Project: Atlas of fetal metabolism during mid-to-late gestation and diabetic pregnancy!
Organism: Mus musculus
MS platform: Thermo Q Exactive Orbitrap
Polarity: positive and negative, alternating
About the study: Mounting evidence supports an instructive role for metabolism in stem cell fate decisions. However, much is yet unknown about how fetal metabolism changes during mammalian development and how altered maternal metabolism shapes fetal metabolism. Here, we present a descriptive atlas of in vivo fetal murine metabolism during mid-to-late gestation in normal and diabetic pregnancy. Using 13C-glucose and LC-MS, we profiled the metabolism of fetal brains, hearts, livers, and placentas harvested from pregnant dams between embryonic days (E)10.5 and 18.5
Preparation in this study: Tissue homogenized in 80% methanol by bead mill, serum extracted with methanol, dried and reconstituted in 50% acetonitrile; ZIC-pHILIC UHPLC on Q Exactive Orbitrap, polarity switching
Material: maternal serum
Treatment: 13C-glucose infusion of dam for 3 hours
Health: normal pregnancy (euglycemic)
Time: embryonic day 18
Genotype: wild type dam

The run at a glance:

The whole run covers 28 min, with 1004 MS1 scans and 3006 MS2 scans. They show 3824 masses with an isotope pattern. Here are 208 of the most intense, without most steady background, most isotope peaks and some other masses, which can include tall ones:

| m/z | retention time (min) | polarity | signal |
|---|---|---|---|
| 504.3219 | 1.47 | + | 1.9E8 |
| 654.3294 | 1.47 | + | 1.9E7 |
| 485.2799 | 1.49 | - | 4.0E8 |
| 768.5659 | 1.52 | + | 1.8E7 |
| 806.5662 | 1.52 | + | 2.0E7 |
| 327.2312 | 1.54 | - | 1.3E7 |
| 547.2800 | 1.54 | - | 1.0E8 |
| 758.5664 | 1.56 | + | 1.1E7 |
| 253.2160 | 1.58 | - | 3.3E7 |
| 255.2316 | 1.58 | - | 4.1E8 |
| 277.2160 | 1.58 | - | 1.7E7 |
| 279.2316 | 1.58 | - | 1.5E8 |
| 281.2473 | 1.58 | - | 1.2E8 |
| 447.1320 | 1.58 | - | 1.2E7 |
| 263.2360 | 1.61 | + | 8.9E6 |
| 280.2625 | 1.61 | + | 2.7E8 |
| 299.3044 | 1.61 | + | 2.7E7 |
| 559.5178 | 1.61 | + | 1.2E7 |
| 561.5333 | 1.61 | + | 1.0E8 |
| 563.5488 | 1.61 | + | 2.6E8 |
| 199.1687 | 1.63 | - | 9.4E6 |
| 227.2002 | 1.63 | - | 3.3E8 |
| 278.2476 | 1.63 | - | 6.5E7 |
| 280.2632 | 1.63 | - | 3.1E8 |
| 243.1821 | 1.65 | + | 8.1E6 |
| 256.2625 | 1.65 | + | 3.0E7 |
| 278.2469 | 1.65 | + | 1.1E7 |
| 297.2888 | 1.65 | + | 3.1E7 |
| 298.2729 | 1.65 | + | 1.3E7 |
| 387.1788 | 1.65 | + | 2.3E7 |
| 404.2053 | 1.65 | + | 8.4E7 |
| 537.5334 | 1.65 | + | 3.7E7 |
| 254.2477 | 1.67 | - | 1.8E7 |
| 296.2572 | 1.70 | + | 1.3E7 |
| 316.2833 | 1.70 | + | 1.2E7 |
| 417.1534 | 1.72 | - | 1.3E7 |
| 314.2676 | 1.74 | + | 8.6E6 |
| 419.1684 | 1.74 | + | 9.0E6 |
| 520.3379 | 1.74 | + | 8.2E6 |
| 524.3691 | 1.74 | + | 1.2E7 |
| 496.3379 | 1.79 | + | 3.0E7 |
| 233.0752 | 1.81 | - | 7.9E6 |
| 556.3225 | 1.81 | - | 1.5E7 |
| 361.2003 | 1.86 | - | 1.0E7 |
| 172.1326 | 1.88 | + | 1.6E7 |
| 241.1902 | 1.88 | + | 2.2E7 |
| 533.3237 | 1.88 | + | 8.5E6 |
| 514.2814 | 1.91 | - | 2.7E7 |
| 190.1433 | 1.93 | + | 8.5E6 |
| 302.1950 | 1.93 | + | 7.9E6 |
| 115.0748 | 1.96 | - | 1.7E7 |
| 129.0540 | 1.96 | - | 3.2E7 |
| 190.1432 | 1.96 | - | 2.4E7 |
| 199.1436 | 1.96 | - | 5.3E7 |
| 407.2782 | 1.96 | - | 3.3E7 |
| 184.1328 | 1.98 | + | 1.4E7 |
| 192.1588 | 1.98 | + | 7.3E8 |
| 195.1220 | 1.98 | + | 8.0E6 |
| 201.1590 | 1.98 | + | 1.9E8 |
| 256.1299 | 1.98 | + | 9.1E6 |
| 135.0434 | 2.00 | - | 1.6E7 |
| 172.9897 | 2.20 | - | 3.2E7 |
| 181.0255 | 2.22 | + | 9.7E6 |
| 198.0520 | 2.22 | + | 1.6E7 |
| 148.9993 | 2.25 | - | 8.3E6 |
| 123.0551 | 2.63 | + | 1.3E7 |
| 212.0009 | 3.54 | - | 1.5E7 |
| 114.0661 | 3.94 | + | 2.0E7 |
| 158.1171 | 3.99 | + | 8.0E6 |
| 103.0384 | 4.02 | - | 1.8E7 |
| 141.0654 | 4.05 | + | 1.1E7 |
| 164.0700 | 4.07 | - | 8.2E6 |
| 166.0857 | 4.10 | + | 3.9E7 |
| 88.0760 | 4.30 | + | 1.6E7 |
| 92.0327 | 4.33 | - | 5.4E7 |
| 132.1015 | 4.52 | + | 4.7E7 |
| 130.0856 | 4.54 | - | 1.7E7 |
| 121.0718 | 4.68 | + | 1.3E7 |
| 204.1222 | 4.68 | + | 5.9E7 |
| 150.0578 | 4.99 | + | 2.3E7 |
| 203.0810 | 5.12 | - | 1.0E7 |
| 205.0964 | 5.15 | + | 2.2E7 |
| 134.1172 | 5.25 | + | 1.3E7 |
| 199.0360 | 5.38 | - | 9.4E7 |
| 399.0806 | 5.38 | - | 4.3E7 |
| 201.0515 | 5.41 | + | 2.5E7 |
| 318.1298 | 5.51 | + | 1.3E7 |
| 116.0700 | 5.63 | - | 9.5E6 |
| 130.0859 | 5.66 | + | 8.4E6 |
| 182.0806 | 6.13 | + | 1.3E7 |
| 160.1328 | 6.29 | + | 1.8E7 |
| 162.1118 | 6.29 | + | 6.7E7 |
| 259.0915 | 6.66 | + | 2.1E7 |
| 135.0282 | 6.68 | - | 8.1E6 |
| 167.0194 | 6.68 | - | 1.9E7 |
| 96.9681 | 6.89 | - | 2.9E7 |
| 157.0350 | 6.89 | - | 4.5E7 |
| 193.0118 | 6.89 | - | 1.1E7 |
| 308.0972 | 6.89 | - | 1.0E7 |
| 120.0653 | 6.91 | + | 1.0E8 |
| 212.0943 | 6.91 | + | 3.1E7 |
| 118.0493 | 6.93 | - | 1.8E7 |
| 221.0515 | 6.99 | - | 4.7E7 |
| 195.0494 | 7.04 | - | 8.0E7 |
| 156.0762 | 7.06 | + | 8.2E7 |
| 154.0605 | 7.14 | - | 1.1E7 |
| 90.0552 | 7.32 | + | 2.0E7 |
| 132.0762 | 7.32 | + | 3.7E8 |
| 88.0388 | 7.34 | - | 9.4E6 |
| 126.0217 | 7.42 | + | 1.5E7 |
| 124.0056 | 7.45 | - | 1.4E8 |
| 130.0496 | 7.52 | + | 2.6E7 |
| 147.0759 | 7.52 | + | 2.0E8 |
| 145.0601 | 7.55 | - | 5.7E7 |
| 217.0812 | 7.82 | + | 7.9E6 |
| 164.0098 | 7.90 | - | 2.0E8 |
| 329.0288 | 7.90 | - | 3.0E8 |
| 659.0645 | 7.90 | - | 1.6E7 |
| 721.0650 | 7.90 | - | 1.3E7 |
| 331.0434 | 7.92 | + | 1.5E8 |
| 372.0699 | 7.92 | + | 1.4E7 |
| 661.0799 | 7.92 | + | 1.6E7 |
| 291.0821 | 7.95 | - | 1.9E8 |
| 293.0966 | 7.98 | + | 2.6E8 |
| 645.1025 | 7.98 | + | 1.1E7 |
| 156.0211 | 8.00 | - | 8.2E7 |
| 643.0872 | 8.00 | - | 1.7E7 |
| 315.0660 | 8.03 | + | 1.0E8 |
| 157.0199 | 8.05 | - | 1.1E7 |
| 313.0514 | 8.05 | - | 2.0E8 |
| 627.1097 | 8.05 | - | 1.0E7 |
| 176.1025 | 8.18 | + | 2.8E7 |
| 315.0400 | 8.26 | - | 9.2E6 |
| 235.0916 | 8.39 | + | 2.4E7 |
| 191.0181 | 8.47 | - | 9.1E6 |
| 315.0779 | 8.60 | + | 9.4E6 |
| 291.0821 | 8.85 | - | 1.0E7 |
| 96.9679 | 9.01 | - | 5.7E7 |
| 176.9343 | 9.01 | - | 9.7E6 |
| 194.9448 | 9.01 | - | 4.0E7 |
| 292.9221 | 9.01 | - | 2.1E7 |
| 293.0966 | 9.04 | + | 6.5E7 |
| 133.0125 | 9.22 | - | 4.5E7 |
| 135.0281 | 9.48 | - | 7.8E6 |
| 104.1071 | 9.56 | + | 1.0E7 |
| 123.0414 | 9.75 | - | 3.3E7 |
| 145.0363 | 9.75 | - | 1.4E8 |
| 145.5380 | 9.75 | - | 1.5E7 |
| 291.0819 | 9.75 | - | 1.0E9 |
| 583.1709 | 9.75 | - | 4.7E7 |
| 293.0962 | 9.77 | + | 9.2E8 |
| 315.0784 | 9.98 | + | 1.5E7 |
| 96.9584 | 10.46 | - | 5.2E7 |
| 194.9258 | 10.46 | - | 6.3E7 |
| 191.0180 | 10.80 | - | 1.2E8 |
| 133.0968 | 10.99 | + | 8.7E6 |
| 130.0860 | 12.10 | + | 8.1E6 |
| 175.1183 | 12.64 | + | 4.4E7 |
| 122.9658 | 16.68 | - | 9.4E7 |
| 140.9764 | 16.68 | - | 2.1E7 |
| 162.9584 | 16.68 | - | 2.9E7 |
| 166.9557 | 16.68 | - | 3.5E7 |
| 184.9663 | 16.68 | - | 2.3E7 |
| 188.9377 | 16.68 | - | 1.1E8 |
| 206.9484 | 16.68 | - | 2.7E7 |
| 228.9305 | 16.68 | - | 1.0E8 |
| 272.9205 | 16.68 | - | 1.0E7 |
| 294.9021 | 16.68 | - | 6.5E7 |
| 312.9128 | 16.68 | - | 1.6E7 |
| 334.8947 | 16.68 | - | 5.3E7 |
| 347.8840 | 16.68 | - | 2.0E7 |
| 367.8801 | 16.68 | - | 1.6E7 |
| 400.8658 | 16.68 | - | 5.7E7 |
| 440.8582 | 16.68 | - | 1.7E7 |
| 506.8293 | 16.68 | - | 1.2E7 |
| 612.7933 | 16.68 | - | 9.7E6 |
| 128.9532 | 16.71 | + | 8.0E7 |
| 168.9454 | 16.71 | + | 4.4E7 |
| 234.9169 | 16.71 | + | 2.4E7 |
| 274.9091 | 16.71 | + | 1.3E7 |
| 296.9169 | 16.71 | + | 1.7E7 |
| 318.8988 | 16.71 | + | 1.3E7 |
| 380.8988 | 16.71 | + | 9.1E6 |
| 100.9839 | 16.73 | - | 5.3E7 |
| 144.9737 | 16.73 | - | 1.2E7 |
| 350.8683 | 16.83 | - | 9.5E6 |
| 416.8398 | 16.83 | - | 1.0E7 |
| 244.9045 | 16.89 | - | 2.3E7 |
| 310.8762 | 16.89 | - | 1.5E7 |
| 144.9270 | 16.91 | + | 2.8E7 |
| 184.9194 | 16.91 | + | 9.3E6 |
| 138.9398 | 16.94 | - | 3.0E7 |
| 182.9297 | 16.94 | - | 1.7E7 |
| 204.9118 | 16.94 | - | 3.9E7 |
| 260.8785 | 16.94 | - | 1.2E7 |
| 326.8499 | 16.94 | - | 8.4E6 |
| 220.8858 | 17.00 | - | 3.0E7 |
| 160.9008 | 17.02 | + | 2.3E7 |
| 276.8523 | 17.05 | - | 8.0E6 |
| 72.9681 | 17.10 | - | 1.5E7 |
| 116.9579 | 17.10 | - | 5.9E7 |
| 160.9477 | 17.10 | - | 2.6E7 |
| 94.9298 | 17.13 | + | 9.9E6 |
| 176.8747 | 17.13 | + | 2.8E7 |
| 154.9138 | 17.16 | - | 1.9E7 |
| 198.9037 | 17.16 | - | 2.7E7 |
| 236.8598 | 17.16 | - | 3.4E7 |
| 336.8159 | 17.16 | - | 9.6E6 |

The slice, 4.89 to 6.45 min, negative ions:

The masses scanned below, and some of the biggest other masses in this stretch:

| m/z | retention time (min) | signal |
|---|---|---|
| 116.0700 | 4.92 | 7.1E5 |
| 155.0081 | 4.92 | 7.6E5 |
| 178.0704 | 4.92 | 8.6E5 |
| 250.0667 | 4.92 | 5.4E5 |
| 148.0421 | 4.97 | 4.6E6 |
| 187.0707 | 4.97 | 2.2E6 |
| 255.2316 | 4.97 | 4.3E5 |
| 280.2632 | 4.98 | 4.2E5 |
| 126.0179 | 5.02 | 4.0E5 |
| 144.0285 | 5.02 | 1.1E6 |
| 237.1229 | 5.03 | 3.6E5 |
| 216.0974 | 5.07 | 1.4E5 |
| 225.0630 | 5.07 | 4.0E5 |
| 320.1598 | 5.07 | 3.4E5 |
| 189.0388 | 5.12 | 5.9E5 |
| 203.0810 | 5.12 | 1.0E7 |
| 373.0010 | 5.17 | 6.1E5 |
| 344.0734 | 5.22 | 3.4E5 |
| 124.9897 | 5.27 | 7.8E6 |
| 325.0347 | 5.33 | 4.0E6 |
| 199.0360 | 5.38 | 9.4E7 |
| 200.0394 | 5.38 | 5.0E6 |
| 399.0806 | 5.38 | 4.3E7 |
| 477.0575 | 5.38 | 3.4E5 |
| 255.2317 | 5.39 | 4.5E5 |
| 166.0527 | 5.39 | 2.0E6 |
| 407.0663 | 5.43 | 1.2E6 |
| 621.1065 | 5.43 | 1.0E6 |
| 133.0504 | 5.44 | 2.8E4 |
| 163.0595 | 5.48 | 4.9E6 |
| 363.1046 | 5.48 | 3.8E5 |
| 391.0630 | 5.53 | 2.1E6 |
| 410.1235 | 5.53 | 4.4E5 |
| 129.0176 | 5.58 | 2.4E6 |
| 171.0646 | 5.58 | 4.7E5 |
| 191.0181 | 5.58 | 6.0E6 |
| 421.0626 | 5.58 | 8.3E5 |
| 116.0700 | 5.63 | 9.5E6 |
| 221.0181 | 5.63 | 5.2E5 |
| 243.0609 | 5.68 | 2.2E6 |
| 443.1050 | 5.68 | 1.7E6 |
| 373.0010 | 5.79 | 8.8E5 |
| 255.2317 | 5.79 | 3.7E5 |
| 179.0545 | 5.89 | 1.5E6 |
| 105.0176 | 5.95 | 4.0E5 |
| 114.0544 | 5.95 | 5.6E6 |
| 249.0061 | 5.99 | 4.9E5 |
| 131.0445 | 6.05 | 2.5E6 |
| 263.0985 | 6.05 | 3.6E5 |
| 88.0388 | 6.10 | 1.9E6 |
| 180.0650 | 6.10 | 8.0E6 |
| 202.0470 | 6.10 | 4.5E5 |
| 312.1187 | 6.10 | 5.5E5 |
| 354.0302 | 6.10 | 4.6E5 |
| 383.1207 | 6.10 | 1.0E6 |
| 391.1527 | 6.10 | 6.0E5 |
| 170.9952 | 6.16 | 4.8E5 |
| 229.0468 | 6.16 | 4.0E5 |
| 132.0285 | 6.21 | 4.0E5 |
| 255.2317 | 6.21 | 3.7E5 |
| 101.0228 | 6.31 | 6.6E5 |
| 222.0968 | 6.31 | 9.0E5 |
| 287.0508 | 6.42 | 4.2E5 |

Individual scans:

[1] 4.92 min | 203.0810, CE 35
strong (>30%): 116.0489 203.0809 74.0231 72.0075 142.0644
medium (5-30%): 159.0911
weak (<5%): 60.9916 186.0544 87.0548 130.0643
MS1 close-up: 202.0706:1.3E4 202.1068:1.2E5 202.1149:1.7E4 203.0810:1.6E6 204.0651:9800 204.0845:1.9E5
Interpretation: Tentative composition C11H11N2O2-. This spectrum alone may not be enough to confirm it. Some main peaks are unassigned, so the spectrum may be mixed.

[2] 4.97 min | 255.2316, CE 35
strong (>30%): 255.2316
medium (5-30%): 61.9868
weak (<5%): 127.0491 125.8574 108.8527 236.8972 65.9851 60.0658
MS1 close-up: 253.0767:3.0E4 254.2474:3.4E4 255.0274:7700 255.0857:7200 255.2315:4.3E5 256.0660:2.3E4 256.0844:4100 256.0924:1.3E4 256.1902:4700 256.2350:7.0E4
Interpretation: Tentative composition C16H31O2-.

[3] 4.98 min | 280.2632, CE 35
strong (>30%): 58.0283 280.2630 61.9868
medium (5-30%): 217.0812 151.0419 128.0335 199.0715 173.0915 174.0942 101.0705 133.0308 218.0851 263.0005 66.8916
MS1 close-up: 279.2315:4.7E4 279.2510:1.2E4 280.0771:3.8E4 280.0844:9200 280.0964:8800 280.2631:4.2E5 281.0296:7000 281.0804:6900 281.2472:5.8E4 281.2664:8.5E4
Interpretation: Tentative composition C18H34NO-. This scan alone may not settle the call. Some main peaks are unassigned, so the spectrum may be mixed.

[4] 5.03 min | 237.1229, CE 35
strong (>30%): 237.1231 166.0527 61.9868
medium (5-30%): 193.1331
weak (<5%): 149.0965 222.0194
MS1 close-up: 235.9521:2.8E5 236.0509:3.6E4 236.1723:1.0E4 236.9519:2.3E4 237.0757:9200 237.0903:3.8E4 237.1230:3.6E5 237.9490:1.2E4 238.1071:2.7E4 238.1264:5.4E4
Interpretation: Tentative composition C12H17N2O3-. This scan alone may not settle the call.

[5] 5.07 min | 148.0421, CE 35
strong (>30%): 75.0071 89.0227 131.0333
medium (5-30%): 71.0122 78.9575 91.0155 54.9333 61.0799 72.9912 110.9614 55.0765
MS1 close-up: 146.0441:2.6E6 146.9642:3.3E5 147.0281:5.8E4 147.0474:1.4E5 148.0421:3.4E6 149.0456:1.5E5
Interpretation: The ion is C5H10NO2S-. This scan alone may not settle the call. Some main peaks are unassigned, so the spectrum may be mixed.

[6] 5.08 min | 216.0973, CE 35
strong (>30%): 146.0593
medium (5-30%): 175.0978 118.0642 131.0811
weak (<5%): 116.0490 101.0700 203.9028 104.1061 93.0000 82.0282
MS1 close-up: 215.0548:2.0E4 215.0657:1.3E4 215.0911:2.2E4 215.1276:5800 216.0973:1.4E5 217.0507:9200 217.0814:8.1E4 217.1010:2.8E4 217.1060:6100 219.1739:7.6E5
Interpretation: Formula candidates: C8H14N3O4- 0.30.

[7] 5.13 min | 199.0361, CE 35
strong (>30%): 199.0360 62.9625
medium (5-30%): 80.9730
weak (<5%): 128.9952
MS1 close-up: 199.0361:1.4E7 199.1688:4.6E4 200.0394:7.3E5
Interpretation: Tentative composition C5H12O6P-. Some main peaks are unassigned, so the spectrum may be mixed.

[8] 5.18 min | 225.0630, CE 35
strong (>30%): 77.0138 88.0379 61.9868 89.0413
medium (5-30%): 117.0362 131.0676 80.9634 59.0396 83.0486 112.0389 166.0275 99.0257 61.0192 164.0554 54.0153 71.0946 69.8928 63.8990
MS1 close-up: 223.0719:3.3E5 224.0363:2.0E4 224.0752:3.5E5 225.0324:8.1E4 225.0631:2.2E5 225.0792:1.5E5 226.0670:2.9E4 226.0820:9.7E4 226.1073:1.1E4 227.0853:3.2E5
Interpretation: The ion is C11H10N2NaO2-. Another ion of the same compound would help confirm this. The spectrum may be mixed.

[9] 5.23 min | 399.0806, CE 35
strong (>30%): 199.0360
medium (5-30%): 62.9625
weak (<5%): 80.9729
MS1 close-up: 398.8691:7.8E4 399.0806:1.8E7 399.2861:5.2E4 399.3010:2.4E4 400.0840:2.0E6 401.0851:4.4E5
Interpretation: The ion at 199.0360 would be the monomer if this is a proton-bound dimer. Formula candidates: C12H20N2O11P- 0.14; C11H19N4O10S- 0.08.

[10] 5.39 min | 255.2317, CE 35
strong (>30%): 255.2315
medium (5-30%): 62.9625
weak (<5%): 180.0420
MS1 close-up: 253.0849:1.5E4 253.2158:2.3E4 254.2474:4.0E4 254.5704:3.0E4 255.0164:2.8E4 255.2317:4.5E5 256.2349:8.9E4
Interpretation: Tentative composition C16H31O2-. This scan alone may not settle the call.

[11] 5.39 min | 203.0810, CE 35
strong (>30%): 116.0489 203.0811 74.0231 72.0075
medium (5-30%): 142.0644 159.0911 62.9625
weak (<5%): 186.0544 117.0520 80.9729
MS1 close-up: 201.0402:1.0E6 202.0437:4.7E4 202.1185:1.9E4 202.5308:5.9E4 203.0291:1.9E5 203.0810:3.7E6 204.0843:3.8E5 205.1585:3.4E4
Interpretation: Tentative composition C11H11N2O2-. This spectrum alone may not be enough to confirm it. Some main peaks are unassigned, so the spectrum may be mixed.

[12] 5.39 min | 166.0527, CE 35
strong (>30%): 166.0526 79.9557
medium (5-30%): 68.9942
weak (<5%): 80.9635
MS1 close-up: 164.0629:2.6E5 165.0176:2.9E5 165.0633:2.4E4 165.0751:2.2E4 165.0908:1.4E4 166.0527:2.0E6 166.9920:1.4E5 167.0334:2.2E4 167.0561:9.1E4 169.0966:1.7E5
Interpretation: Likely inorganic or metal-containing ion. This scan alone may not settle the call. Estimated probability 0.78.

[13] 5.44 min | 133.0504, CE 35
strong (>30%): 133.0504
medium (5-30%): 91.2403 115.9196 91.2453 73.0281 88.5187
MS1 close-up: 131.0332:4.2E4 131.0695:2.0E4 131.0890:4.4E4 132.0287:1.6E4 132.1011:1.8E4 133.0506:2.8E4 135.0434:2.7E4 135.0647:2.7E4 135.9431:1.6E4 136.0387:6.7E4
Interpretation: The ion is C5H9O4-. This scan alone may not settle the call.

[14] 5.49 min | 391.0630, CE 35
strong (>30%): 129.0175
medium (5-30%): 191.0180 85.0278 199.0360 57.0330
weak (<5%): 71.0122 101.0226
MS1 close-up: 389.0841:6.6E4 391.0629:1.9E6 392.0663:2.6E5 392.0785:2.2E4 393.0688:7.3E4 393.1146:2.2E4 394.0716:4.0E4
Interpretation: Formula candidates: C12H16N4O9P- 0.14.

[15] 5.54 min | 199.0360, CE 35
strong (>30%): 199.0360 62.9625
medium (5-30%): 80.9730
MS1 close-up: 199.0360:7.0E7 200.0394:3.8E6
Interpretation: Tentative composition C5H12O6P-. Some main peaks are unassigned, so the spectrum may be mixed.

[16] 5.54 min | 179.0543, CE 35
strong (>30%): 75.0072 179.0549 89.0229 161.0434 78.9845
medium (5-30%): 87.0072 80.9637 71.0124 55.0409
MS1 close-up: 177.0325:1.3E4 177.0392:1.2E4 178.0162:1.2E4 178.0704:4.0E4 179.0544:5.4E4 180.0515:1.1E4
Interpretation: The ion is C6H11O6-. This scan alone may not settle the call.

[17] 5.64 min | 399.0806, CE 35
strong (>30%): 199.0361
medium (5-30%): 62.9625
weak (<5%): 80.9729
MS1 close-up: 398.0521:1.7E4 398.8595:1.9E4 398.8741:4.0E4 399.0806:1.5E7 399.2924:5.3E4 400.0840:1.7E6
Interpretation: The ion at 199.0361 would be the monomer if this is a proton-bound dimer. Formula candidates: C12H20N2O11P- 0.17; C11H19N4O10S- 0.14.

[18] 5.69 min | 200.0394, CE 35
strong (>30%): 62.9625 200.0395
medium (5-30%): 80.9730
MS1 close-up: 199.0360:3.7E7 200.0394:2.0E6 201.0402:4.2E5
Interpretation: Likely inorganic or metal-containing ion. Estimated probability 0.80.

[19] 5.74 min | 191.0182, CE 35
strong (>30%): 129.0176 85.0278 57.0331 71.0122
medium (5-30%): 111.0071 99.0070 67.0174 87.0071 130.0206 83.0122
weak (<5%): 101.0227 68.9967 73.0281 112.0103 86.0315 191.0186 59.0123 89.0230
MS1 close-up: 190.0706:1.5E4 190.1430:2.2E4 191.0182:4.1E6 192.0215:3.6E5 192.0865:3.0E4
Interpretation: The ion is C6H7O7-. Some main peaks are unassigned, so the spectrum may be mixed.

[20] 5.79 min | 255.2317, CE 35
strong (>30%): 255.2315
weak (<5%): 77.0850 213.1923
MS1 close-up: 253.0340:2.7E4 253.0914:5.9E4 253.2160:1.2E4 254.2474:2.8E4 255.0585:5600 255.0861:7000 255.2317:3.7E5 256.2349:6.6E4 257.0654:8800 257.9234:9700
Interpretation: Tentative composition C16H31O2-. This scan alone may not settle the call.

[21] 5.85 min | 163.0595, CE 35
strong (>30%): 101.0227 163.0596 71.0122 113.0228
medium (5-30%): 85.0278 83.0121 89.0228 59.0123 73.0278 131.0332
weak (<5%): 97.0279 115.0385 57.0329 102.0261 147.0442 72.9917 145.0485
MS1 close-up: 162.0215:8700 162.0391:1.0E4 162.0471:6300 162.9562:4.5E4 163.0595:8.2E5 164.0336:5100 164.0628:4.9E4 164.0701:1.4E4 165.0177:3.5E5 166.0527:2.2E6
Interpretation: The ion is C6H11O5-. Some main peaks are unassigned, so the spectrum may be mixed.

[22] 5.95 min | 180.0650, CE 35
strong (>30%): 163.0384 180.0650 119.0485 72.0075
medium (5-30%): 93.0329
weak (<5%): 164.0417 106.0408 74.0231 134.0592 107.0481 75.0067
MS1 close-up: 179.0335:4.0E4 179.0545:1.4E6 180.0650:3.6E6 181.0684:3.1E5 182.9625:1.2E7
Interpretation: The ion is C9H10NO3-. This scan alone may not settle the call.

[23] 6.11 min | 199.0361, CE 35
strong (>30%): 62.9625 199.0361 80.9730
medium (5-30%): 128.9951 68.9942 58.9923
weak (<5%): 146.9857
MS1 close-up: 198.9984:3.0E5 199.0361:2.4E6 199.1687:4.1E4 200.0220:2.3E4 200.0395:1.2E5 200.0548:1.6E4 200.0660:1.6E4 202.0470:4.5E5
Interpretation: Tentative composition C5H12O6P-. Some main peaks are unassigned, so the spectrum may be mixed.

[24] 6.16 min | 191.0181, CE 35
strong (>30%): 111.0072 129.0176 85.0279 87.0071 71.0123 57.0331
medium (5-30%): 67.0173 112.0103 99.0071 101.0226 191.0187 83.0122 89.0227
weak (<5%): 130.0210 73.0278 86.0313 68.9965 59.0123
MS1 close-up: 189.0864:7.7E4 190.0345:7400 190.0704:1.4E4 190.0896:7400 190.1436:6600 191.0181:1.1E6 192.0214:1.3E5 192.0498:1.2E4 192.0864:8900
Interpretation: The ion is C6H7O7-. Some main peaks are unassigned, so the spectrum may be mixed.

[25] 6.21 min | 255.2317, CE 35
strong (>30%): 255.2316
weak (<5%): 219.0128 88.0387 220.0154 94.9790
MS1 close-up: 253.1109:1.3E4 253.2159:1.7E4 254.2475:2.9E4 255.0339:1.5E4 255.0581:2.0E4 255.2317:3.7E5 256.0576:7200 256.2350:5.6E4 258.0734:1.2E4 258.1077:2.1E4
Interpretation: The ion is C16H31O2-.

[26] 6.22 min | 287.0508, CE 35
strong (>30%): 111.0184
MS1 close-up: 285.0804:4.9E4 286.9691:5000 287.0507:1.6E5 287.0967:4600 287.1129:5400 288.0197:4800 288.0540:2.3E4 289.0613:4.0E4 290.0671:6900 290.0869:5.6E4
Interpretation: Tentative composition C10H11N2O8-.

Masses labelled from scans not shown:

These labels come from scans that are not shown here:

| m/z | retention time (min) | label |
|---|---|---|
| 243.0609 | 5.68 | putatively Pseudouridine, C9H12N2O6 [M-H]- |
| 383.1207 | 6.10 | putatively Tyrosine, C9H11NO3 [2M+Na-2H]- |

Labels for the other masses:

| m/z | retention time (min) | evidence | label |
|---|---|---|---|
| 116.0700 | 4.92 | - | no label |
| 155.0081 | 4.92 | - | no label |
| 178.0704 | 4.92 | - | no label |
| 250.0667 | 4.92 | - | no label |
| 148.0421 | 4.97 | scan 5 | probably C5H10NO2S- (the spectrum may be mixed) |
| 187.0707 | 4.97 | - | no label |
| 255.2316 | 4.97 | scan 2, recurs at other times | tentatively C16H31O2- (perhaps background, or a peak's tail) |
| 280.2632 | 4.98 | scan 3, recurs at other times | tentatively C18H34NO- (the spectrum may be mixed) (perhaps background, or a peak's tail) |
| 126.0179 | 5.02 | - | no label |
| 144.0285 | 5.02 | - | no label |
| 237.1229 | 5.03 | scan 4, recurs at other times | tentatively C12H17N2O3- (perhaps background, or a peak's tail) |
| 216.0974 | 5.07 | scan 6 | no label |
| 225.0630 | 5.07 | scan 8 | probably C11H10N2NaO2- (the spectrum may be mixed) |
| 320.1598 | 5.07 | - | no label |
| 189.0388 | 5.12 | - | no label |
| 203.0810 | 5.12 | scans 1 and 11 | tentatively C11H11N2O2- (the spectrum may be mixed) |
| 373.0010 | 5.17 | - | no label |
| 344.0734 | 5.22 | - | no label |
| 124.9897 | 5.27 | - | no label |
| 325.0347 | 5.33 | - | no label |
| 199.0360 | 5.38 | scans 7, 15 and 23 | tentatively C5H12O6P- (the spectrum may be mixed) |
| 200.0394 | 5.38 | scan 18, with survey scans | probably an isotope peak of 199.0360 |
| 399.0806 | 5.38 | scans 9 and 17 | no label |
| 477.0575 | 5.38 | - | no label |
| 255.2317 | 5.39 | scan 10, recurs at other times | tentatively C16H31O2- (perhaps background, or a peak's tail) |
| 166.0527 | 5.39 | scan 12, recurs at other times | probably an inorganic or metal-containing ion (perhaps background, or a peak's tail) |
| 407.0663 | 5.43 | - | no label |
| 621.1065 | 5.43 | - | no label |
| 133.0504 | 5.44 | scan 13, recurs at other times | probably C5H9O4- (perhaps background, or a peak's tail) |
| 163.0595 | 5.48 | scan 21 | probably C6H11O5- (the spectrum may be mixed) |
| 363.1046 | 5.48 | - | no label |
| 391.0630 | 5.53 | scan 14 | no label |
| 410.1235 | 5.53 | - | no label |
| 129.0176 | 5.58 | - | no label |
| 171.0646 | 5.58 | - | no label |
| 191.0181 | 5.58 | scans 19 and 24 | probably C6H7O7- (the spectrum may be mixed) |
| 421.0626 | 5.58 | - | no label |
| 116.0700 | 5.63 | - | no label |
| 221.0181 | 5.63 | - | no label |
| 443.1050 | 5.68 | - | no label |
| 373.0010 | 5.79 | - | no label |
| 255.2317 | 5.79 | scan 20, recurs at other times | tentatively C16H31O2- (perhaps background, or a peak's tail) |
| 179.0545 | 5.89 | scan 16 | probably C6H11O6- |
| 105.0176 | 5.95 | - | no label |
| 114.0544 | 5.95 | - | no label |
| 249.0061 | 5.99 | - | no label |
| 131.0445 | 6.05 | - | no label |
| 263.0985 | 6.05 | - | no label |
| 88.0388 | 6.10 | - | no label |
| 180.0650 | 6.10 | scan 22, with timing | probably [M-H]- of the molecule that gives 383.1207 (putatively Tyrosine) |
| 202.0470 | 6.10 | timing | probably [M+Na-2H]- of the molecule that gives 383.1207 (putatively Tyrosine) |
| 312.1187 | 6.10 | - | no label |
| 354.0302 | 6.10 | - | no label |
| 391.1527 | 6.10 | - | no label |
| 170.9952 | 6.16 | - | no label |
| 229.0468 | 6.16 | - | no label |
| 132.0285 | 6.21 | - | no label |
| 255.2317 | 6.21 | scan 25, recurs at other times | probably C16H31O2- (perhaps background, or a peak's tail) |
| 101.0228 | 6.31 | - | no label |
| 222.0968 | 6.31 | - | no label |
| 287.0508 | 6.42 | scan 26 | tentatively C10H11N2O8- |

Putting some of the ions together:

- At 6.10 min, 3 masses probably come from one molecule, putatively Tyrosine (C9H11NO3): 383.1207 [2M+Na-2H]-, 180.0650 [M-H]- and 202.0470 [M+Na-2H]-.